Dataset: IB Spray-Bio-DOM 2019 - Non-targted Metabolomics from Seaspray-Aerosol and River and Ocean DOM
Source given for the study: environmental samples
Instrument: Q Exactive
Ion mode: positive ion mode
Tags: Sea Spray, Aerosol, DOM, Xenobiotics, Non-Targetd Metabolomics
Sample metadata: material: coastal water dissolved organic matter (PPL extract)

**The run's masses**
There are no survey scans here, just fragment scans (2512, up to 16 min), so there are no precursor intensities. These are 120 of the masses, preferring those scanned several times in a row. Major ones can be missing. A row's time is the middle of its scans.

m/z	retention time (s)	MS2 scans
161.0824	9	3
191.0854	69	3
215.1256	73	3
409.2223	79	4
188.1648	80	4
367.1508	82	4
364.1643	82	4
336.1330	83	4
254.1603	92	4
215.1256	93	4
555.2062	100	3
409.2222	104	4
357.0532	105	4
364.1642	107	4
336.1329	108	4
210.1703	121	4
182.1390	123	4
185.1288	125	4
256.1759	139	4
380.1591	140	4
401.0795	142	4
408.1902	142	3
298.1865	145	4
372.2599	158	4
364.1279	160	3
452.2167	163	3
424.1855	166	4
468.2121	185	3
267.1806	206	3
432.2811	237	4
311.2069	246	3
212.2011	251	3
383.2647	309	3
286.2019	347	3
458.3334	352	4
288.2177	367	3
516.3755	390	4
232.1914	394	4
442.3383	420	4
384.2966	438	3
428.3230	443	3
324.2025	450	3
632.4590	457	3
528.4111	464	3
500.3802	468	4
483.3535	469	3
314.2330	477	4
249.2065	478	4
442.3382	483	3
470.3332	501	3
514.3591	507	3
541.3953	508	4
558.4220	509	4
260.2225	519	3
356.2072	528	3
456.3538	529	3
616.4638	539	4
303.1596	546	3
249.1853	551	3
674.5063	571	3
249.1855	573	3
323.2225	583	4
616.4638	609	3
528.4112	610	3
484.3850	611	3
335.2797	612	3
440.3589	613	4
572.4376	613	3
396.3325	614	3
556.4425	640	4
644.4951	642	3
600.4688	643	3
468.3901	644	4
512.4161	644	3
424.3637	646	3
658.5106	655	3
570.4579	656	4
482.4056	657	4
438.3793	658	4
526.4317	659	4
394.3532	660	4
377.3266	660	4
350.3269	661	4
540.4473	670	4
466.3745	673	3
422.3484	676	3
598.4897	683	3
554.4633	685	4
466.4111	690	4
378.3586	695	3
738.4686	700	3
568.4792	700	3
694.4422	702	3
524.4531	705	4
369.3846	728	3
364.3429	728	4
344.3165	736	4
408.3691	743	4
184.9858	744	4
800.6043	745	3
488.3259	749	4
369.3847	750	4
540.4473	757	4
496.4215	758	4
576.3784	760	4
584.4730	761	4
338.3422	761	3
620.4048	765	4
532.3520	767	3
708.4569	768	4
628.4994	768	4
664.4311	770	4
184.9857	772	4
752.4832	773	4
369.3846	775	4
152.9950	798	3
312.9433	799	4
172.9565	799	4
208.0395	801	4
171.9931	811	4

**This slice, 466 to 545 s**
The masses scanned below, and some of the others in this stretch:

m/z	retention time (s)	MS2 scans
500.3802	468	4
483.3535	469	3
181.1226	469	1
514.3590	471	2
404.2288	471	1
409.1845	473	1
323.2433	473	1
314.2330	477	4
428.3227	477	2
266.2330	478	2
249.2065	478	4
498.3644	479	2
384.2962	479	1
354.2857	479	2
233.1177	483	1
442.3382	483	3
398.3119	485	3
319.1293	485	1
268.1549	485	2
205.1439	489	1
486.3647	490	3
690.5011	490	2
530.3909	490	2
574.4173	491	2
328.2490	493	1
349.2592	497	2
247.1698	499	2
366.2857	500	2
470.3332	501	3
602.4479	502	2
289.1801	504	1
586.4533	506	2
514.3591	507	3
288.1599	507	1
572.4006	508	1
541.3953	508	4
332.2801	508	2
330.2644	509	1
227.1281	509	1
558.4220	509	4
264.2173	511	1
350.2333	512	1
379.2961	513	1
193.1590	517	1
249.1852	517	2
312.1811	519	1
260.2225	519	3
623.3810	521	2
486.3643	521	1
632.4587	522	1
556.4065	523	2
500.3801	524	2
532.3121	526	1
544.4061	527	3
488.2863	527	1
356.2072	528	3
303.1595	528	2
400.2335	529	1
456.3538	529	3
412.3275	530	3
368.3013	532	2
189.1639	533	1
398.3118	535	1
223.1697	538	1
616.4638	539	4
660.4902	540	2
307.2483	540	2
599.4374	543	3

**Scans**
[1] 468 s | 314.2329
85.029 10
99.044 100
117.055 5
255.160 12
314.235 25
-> Ion formula C17H32NO4+; adduct and structure open. Likely class: Fatty Acyls.
Fragment ions:
  314.235: C17H32NO4+ (precursor)
  255.160: C14H23O4+ (C3H9N lost)
  117.055: C5H9O3+
  99.044: C5H7O2+
  85.029: C4H5O2+

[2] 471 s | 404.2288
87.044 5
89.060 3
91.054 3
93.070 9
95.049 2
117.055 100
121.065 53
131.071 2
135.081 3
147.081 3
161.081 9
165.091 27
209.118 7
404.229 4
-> [M+NH4]+ of C19H30O8; best candidate, uncertain: COC(=O)COCCOCCOCCOCCOCCOc1ccccc1. Likely class: Phenol ethers.
Chance of each structure for C19H30O8 [M+NH4]+:
  COC(=O)COCCOCCOCCOCCOCCOc1ccccc1: 0.69
  other: 0.31
Fragment ions:
  404.229: C19H34NO8+ (precursor)
  209.118: C12H17O3+
  165.091: C10H13O2+
  161.081: C7H13O4+
  121.065: C8H9O+
  117.055: C5H9O3+
  93.070: C7H9+
  87.044: C4H7O2+

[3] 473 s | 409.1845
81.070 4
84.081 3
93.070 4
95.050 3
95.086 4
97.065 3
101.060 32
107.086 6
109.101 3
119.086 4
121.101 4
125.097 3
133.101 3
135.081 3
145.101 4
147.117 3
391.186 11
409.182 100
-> Appears at about the same time as scan 2, and together they fit one molecule, C19H30O8, as [M+NH4]+ there and [M+Na]+ here. Going by this scan only: By mass alone: 147.117 C11H15+, 145.101 C11H13+, 135.081 C9H11O+, 125.097 C8H13O+, 121.101 C9H13+, 119.086 C9H11+, 109.101 C8H13+, 107.086 C8H11+, 101.060 C5H9O2+, 97.065 C6H9O+, 95.086 C7H11+, 95.050 C6H7O+, 93.070 C7H9+, 84.081 C5H10N+, 81.070 C6H9+. No formula scored well. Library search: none.

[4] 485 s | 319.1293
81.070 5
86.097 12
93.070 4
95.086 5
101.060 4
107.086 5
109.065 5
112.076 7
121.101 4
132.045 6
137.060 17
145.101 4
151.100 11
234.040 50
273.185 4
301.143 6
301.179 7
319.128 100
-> Tentative composition C16H19N2O5+. The call may need more than this one scan.
Fragment ions:
  319.128: C16H19N2O5+ (precursor)
  234.040: C11H8NO5+ (C5H11N lost)
  151.100: C9H13NO+•
  145.101: C11H13+
  137.060: C8H9O2+
  132.045: C8H6NO+
  121.101: C9H13+
  112.076: C6H10NO+
  109.065: C7H9O+
  107.086: C8H11+
  101.060: C5H9O2+
  95.086: C7H11+
  93.070: C7H9+
  86.097: C5H12N+
  81.070: C6H9+

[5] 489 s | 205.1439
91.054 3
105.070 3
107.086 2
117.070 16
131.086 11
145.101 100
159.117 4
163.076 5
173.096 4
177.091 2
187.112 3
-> C10H21O4+; most likely C10H20O4 as [M+H]+. No structure assigned. Some main peaks are unassigned, so the spectrum may be mixed.

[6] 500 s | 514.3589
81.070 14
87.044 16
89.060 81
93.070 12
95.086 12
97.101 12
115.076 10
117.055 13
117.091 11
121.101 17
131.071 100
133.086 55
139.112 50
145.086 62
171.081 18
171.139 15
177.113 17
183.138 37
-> C24H52NO10+; most likely C24H48O10 as [M+NH4]+. No structure assigned.
Fragment ions:
  183.138: C11H19O2+
  177.113: C8H17O4+
  171.139: C10H19O2+
  171.081: C12H11O+
  145.086: C7H13O3+
  139.112: C9H15O+
  131.071: C6H11O3+
  121.101: C9H13+
  117.091: C6H13O2+
  117.055: C5H9O3+
  115.076: C6H11O2+
  97.101: C7H13+
  95.086: C7H11+
  93.070: C7H9+
  89.060: C4H9O2+
  87.044: C4H7O2+
  81.070: C6H9+

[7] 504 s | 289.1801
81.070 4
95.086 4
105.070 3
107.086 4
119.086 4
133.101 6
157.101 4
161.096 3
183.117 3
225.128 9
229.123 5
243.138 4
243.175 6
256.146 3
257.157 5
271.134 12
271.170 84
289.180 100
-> Ion formula C18H25O3+; adduct and structure open.
Fragment ions:
  289.180: C18H25O3+ (precursor)
  271.170: C18H23O2+ (H2O lost)
  243.175: C17H23O+ (CH2O2 lost)
  243.138: C16H19O2+ (C2H6O lost)
  229.123: C15H17O2+ (C3H8O lost)
  225.128: C16H17O+
  157.101: C12H13+
  119.086: C9H11+
  107.086: C8H11+
  105.070: C8H9+
  95.086: C7H11+
  81.070: C6H9+

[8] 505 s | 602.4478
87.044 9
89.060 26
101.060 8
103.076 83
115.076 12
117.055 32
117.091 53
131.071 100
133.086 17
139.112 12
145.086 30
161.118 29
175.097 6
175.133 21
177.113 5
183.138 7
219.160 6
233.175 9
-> C29H64NO11+; most likely C29H60O11 as [M+NH4]+. No structure assigned.
Fragment ions:
  233.175: C12H25O4+
  219.160: C11H23O4+
  183.138: C11H19O2+
  177.113: C8H17O4+
  175.133: C9H19O3+
  175.097: C8H15O4+
  161.118: C8H17O3+
  145.086: C7H13O3+
  139.112: C9H15O+
  131.071: C6H11O3+
  117.091: C6H13O2+
  117.055: C5H9O3+
  115.076: C6H11O2+
  103.076: C5H11O2+
  101.060: C5H9O2+
  89.060: C4H9O2+
  87.044: C4H7O2+

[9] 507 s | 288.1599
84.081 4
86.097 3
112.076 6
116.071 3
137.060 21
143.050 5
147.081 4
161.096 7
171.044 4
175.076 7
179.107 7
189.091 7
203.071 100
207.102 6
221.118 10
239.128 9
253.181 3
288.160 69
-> Ion formula C17H22NO3+; adduct and structure open.
Fragment ions:
  288.160: C17H22NO3+ (precursor)
  221.118: C13H17O3+ (C4H5N lost)
  207.102: C12H15O3+ (C5H7N lost)
  203.071: C12H11O3+ (C5H11N lost)
  189.091: C12H13O2+ (C5H9NO lost)
  179.107: C11H15O2+
  175.076: C11H11O2+
  171.044: C11H7O2+
  161.096: C11H13O+
  147.081: C10H11O+
  143.050: C10H7O+
  137.060: C8H9O2+
  112.076: C6H10NO+

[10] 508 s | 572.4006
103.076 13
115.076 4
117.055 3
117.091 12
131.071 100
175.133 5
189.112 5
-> C27H58NO11+; most likely C27H54O11 as [M+NH4]+. No structure assigned. Likely class: Organooxygen compounds.
Chance of each structure for C27H54O11 [M+NH4]+:
  CC(O)COC(C)COC(C)COC(C)COC(C)COC(C)COC(C)COC(C)COC(C)C(=O)O (in silico): 0.21
  CC(O)COC(C)COC(C)COC(C)C(=O)OC(C)COC(C)COC(C)COC(C)COC(C)CO: 0.06
  CC(O)COC(C)COC(C)COC(C)COC(C)COC(C)COC(C)COC(C)COCCC(=O)O: 0.04
  other: 0.69
Fragment ions:
  189.112: C9H17O4+
  175.133: C9H19O3+
  131.071: C6H11O3+
  117.091: C6H13O2+
  103.076: C5H11O2+

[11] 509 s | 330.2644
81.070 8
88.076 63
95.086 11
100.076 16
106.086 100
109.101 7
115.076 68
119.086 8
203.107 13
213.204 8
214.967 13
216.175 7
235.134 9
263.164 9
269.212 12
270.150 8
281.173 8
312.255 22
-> Ion formula C18H36NO4+; adduct and structure open.
Fragment ions:
  269.212: C16H29O3+ (C2H7NO lost)
  216.175: C15H22N+
  119.086: C9H11+
  115.076: C6H11O2+
  109.101: C8H13+
  106.086: C4H12NO2+
  100.076: C5H10NO+
  95.086: C7H11+
  88.076: C4H10NO+
  81.070: C6H9+

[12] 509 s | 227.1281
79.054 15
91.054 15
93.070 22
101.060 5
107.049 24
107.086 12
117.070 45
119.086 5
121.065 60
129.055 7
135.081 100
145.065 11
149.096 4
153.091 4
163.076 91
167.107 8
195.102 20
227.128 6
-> C12H19O4+; most likely C12H18O4 as [M+H]+. No structure assigned.
Chance of each structure for C12H18O4 [M+H]+:
  dimethyl deca-2,4-dienedioate, COC(=O)C=CC=CCCCCC(=O)OC: 0.30
  dimethyl 2-[(4E)-hepta-4,6-dienyl]propanedioate, C=CC=CCCCC(C(=O)OC)C(=O)OC: 0.03
  other: 0.67
Fragment ions:
  227.128: C12H19O4+ (precursor)
  195.102: C11H15O3+ (CH4O lost)
  167.107: C10H15O2+ (C2H4O2 lost)
  163.076: C10H11O2+
  145.065: C10H9O+
  135.081: C9H11O+ (C3H8O3 lost)
  129.055: C6H9O3+ (C6H10O lost)
  121.065: C8H9O+
  119.086: C9H11+
  117.070: C9H9+
  107.086: C8H11+
  107.049: C7H7O+
  101.060: C5H9O2+
  93.070: C7H9+
  91.054: C7H7+
  79.054: C6H7+

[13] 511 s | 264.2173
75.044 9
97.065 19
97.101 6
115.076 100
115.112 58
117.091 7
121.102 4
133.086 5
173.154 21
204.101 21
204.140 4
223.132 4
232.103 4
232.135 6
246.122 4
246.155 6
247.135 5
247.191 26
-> C13H30NO4+; most likely C13H26O4 as [M+NH4]+. No structure assigned.
Fragment ions:
  247.191: C13H27O4+ (NH3 lost)
  173.154: C10H21O2+ (C3H9NO2 lost)
  117.091: C6H13O2+
  115.112: C7H15O+
  115.076: C6H11O2+
  97.101: C7H13+
  97.065: C6H9O+
  75.044: C3H7O2+

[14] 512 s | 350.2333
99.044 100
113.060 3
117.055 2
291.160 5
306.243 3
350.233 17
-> Ion formula C20H32NO4+; adduct and structure open.
Fragment ions:
  350.233: C20H32NO4+ (precursor)
  291.160: C17H23O4+ (C3H9N lost)
  99.044: C5H7O2+

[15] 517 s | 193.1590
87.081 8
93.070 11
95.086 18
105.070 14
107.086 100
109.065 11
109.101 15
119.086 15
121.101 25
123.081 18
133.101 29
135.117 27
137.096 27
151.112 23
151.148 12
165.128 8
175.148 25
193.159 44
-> Ion formula C13H21O+; adduct and structure open.
Fragment ions:
  193.159: C13H21O+ (precursor)
  175.148: C13H19+ (H2O lost)
  165.128: C11H17O+ (C2H4 lost)
  151.148: C11H19+ (C2H2O lost)
  151.112: C10H15O+ (C3H6 lost)
  137.096: C9H13O+ (C4H8 lost)
  135.117: C10H15+ (C3H6O lost)
  123.081: C8H11O+ (C5H10 lost)
  121.101: C9H13+ (C4H8O lost)
  119.086: C9H11+ (C4H10O lost)
  109.101: C8H13+ (C5H8O lost)
  109.065: C7H9O+ (C6H12 lost)
  107.086: C8H11+ (C5H10O lost)
  105.070: C8H9+ (C5H12O lost)
  95.086: C7H11+ (C6H10O lost)
  93.070: C7H9+
  87.081: C5H11O+

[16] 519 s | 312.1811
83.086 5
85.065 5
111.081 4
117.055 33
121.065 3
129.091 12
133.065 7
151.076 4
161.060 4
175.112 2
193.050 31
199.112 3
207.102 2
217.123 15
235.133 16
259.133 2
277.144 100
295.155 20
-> C16H26NO5+; most likely C16H22O5 as [M+NH4]+. No structure assigned.
Fragment ions:
  295.155: C16H23O5+ (NH3 lost)
  277.144: C16H21O4+ (H2O + NH3 lost)
  235.133: C14H19O3+ (C2H7NO2 lost)
  217.123: C14H17O2+
  133.065: C9H9O+
  129.091: C7H13O2+
  117.055: C5H9O3+
  85.065: C5H9O+
  83.086: C6H11+

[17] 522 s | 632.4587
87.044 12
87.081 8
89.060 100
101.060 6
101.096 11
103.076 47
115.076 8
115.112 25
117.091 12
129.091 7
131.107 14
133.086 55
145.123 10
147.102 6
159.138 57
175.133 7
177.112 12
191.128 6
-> C30H66NO12+; most likely C30H62O12 as [M+NH4]+. No structure assigned. Likely class: Organooxygen compounds.
Fragment ions:
  191.128: C9H19O4+
  177.112: C8H17O4+
  175.133: C9H19O3+
  159.138: C9H19O2+
  147.102: C7H15O3+
  145.123: C8H17O2+
  131.107: C7H15O2+
  129.091: C7H13O2+
  117.091: C6H13O2+
  115.112: C7H15O+
  115.076: C6H11O2+
  103.076: C5H11O2+
  101.096: C6H13O+
  101.060: C5H9O2+
  89.060: C4H9O2+
  87.081: C5H11O+
  87.044: C4H7O2+

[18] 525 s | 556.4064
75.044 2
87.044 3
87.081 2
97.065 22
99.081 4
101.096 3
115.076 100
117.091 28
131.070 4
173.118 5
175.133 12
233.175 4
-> C27H58NO10+; most likely C27H54O10 as [M+NH4]+. No structure assigned.
Fragment ions:
  233.175: C12H25O4+
  175.133: C9H19O3+
  173.118: C9H17O3+
  117.091: C6H13O2+
  115.076: C6H11O2+
  99.081: C6H11O+
  97.065: C6H9O+

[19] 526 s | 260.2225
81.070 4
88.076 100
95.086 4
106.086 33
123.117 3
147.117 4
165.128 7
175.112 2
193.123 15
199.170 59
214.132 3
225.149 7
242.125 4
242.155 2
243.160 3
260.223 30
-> C14H30NO3+; most likely C14H29NO3 as [M+H]+. No structure assigned. Likely class: Fatty Acyls.
Chance of each structure for C14H29NO3 [M+H]+:
  N,N-bis(2-hydroxyethyl)decanamide, CCCCCCCCCC(=O)N(CCO)CCO: 0.37
  2-(2-hydroxyethylamino)ethyl decanoate, CCCCCCCCCC(=O)OCCNCCO: 0.08
  other: 0.55
Fragment ions:
  260.223: C14H30NO3+ (precursor)
  199.170: C12H23O2+ (C2H7NO lost)
  165.128: C11H17O+
  147.117: C11H15+
  106.086: C4H12NO2+
  95.086: C7H11+
  88.076: C4H10NO+
  81.070: C6H9+

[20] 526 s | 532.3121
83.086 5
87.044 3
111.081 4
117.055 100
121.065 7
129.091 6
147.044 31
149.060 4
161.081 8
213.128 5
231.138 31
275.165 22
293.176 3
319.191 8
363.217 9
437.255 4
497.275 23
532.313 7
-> C26H46NO10+; most likely C26H42O10 as [M+NH4]+. No structure assigned.
Fragment ions:
  532.313: C26H46NO10+ (precursor)
  497.275: C26H41O9+ (H2O + NH3 lost)
  275.165: C17H23O3+
  231.138: C15H19O2+
  213.128: C15H17O+
  161.081: C7H13O4+
  147.044: C9H7O2+
  129.091: C7H13O2+
  121.065: C8H9O+
  117.055: C5H9O3+
  83.086: C6H11+

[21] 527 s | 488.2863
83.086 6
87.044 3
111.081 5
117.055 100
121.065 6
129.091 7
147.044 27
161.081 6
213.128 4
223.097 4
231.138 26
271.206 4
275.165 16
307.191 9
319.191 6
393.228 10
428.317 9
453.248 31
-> C24H42NO9+; most likely C24H38O9 as [M+NH4]+. No structure assigned.
Fragment ions:
  453.248: C24H37O8+ (H2O + NH3 lost)
  393.228: C22H33O6+
  307.191: C18H27O4+
  231.138: C15H19O2+
  213.128: C15H17O+
  161.081: C7H13O4+
  147.044: C9H7O2+
  129.091: C7H13O2+
  121.065: C8H9O+
  117.055: C5H9O3+
  111.081: C7H11O+
  83.086: C6H11+

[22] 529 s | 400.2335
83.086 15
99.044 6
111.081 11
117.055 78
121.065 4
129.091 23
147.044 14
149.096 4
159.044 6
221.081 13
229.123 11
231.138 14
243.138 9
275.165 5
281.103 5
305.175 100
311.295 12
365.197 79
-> C20H34NO7+; most likely C20H30O7 as [M+NH4]+. No structure assigned.
Fragment ions:
  365.197: C20H29O6+ (H2O + NH3 lost)
  305.175: C18H25O4+
  275.165: C17H23O3+
  159.044: C10H7O2+
  149.096: C10H13O+
  147.044: C9H7O2+
  129.091: C7H13O2+
  117.055: C5H9O3+
  111.081: C7H11O+
  99.044: C5H7O2+
  83.086: C6H11+

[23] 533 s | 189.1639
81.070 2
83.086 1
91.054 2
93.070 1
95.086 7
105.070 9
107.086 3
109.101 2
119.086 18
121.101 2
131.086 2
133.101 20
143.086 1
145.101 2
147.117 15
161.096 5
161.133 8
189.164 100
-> Ion formula C14H21+; adduct and structure open.
Fragment ions:
  189.164: C14H21+ (precursor)
  161.133: C12H17+ (C2H4 lost)
  147.117: C11H15+ (C3H6 lost)
  145.101: C11H13+ (C3H8 lost)
  131.086: C10H11+ (C4H10 lost)
  121.101: C9H13+ (C5H8 lost)
  119.086: C9H11+ (C5H10 lost)
  109.101: C8H13+ (C6H8 lost)
  107.086: C8H11+ (C6H10 lost)
  105.070: C8H9+ (C6H12 lost)
  95.086: C7H11+ (C7H10 lost)
  93.070: C7H9+ (C7H12 lost)
  91.054: C7H7+ (C7H14 lost)
  83.086: C6H11+
  81.070: C6H9+

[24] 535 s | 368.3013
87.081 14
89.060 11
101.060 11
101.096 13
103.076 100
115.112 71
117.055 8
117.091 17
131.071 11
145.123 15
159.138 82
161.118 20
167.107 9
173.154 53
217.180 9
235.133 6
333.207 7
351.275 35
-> C18H42NO6+; most likely C18H38O6 as [M+NH4]+. No structure assigned. Likely class: Organooxygen compounds.
Fragment ions:
  351.275: C18H39O6+ (NH3 lost)
  173.154: C10H21O2+
  167.107: C10H15O2+
  161.118: C8H17O3+
  159.138: C9H19O2+
  145.123: C8H17O2+
  131.071: C6H11O3+
  117.091: C6H13O2+
  117.055: C5H9O3+
  115.112: C7H15O+
  103.076: C5H11O2+
  101.096: C6H13O+
  101.060: C5H9O2+
  89.060: C4H9O2+
  87.081: C5H11O+

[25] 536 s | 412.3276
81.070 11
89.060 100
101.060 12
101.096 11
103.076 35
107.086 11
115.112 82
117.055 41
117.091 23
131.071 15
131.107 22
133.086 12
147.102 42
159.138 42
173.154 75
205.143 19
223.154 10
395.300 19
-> C20H46NO7+; most likely C20H42O7 as [M+NH4]+. No structure assigned. Likely class: Organooxygen compounds.
Chance of each structure for C20H42O7 [M+NH4]+:
  CCCCOCC(C)OCC(C)OCC(C)OCC(C)OCCOCCO (in silico): 0.09
  CCCCOCCCOCCCOCCCOCCCOCCOCCO (in silico): 0.04
  other: 0.87
Fragment ions:
  395.300: C20H43O7+ (NH3 lost)
  223.154: C10H23O5+
  205.143: C10H21O4+
  173.154: C10H21O2+
  159.138: C9H19O2+
  147.102: C7H15O3+
  131.107: C7H15O2+
  131.071: C6H11O3+
  117.091: C6H13O2+
  117.055: C5H9O3+
  115.112: C7H15O+
  107.086: C8H11+
  103.076: C5H11O2+
  101.096: C6H13O+
  101.060: C5H9O2+
  89.060: C4H9O2+
  81.070: C6H9+

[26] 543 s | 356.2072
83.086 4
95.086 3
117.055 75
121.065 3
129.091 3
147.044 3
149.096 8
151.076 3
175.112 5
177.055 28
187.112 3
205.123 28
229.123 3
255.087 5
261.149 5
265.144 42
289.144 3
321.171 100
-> Ion formula C18H30NO6+; adduct and structure open.
Fragment ions:
  321.171: C18H25O5+ (H2O + NH3 lost)
  265.144: C15H21O4+ (C3H9NO2 lost)
  261.149: C16H21O3+
  255.087: C12H15O6+
  205.123: C13H17O2+
  177.055: C10H9O3+
  175.112: C12H15O+
  149.096: C10H13O+
  117.055: C5H9O3+
  83.086: C6H11+

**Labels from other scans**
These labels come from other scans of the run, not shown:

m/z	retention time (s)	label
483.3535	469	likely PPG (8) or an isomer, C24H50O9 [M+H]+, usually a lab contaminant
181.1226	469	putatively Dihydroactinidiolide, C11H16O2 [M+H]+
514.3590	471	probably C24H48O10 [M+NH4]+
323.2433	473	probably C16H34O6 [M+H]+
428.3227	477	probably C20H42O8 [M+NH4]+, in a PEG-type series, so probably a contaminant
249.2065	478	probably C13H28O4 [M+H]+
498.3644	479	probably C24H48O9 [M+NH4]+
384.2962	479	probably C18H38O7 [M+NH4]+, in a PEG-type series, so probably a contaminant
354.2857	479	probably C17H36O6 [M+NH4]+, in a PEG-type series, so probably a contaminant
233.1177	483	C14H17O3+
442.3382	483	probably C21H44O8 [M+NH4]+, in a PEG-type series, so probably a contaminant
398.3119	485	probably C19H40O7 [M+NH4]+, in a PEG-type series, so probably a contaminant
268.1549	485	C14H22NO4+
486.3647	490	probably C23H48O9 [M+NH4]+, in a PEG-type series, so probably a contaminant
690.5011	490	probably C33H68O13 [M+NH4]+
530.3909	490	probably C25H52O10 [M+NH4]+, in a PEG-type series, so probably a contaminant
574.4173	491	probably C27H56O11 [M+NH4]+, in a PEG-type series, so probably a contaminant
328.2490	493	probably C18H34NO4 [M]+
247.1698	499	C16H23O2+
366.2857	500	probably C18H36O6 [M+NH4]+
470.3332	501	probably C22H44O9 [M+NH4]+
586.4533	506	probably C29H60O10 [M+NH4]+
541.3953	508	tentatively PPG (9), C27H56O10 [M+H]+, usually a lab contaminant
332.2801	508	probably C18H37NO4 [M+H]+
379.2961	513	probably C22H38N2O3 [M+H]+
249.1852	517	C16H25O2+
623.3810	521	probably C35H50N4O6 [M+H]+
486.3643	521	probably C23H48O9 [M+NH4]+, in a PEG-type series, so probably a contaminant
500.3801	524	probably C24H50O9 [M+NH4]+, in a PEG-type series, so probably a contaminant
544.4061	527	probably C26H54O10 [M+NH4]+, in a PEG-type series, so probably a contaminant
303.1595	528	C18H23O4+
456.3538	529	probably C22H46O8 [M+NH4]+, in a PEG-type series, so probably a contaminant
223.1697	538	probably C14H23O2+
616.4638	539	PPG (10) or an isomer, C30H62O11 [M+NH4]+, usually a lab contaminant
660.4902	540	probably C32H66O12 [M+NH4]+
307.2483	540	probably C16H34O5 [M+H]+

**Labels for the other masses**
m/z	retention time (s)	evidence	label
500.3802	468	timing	probably [M+NH4]+ of the molecule that gives 483.3535 (likely PPG (8) or an isomer), usually a lab contaminant
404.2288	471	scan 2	tentatively COC(=O)COCCOCCOCCOCCOCCOc1ccccc1, C19H30O8 [M+NH4]+, usually a lab contaminant
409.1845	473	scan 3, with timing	probably [M+Na]+ of the molecule that gives 404.2288 (tentatively COC(=O)COCCOCCOCCOCCOCCOc1ccccc1), usually a lab contaminant
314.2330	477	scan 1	C17H32NO4+
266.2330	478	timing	probably [M+NH4]+ of the molecule that gives 249.2065 (C13H28O4)
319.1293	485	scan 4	tentatively C16H19N2O5+
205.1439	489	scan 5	probably C10H20O4 [M+H]+ (the spectrum may be mixed)
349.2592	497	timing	probably [M+H]+ of the molecule that gives 366.2857 (C18H36O6)
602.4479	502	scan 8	probably C29H60O11 [M+NH4]+
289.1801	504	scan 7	C18H25O3+
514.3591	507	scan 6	probably C24H48O10 [M+NH4]+
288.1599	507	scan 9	C17H22NO3+
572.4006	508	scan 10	probably C27H54O11 [M+NH4]+
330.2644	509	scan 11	C18H36NO4+
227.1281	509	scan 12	probably C12H18O4 [M+H]+
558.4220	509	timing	probably [M+NH4]+ of the molecule that gives 541.3953 (tentatively PPG (9)), usually a lab contaminant
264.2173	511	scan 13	probably C13H26O4 [M+NH4]+
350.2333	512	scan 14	C20H32NO4+
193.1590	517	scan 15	C13H21O+
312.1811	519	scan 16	probably C16H22O5 [M+NH4]+, in a PEG-type series, so probably a contaminant
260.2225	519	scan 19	probably C14H29NO3 [M+H]+
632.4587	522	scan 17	probably C30H62O12 [M+NH4]+, in a PEG-type series, so probably a contaminant
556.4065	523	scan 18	probably C27H54O10 [M+NH4]+
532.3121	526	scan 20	probably C26H42O10 [M+NH4]+, in a PEG-type series, so probably a contaminant
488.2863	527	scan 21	probably C24H38O9 [M+NH4]+, in a PEG-type series, so probably a contaminant
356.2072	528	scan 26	C18H30NO6+, in a PEG-type series, so probably a contaminant
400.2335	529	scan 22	probably C20H30O7 [M+NH4]+, in a PEG-type series, so probably a contaminant
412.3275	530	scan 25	probably C20H42O7 [M+NH4]+, in a PEG-type series, so probably a contaminant
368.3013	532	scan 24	probably C18H38O6 [M+NH4]+, in a PEG-type series, so probably a contaminant
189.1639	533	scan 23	C14H21+
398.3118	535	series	probably a PEG-type polymer or detergent, in a series 44.026 Da apart in neutral mass
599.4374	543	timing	probably [M+H]+ of the molecule that gives 616.4638 (PPG (10) or an isomer), usually a lab contaminant

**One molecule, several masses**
- At 469 s, 2 masses probably come from one molecule, likely PPG (8) or an isomer (C24H50O9), usually a lab contaminant: 483.3535 [M+H]+ and 500.3802 [M+NH4]+.
- At 471 s, 2 masses probably come from one molecule, tentatively COC(=O)COCCOCCOCCOCCOCCOc1ccccc1 (C19H30O8), usually a lab contaminant: 404.2288 [M+NH4]+ and 409.1845 [M+Na]+.
- At 478 s, 2 masses probably come from one molecule, C13H28O4: 249.2065 [M+H]+ and 266.2330 [M+NH4]+.
- At 500 s, 2 masses probably come from one molecule, C18H36O6: 366.2857 [M+NH4]+ and 349.2592 [M+H]+.
- At 508 s, 2 masses probably come from one molecule, tentatively PPG (9) (C27H56O10), usually a lab contaminant: 541.3953 [M+H]+ and 558.4220 [M+NH4]+.
- At 539 s, 2 masses probably come from one molecule, PPG (10) or an isomer (C30H62O11), usually a lab contaminant: 616.4638 [M+NH4]+ and 599.4374 [M+H]+.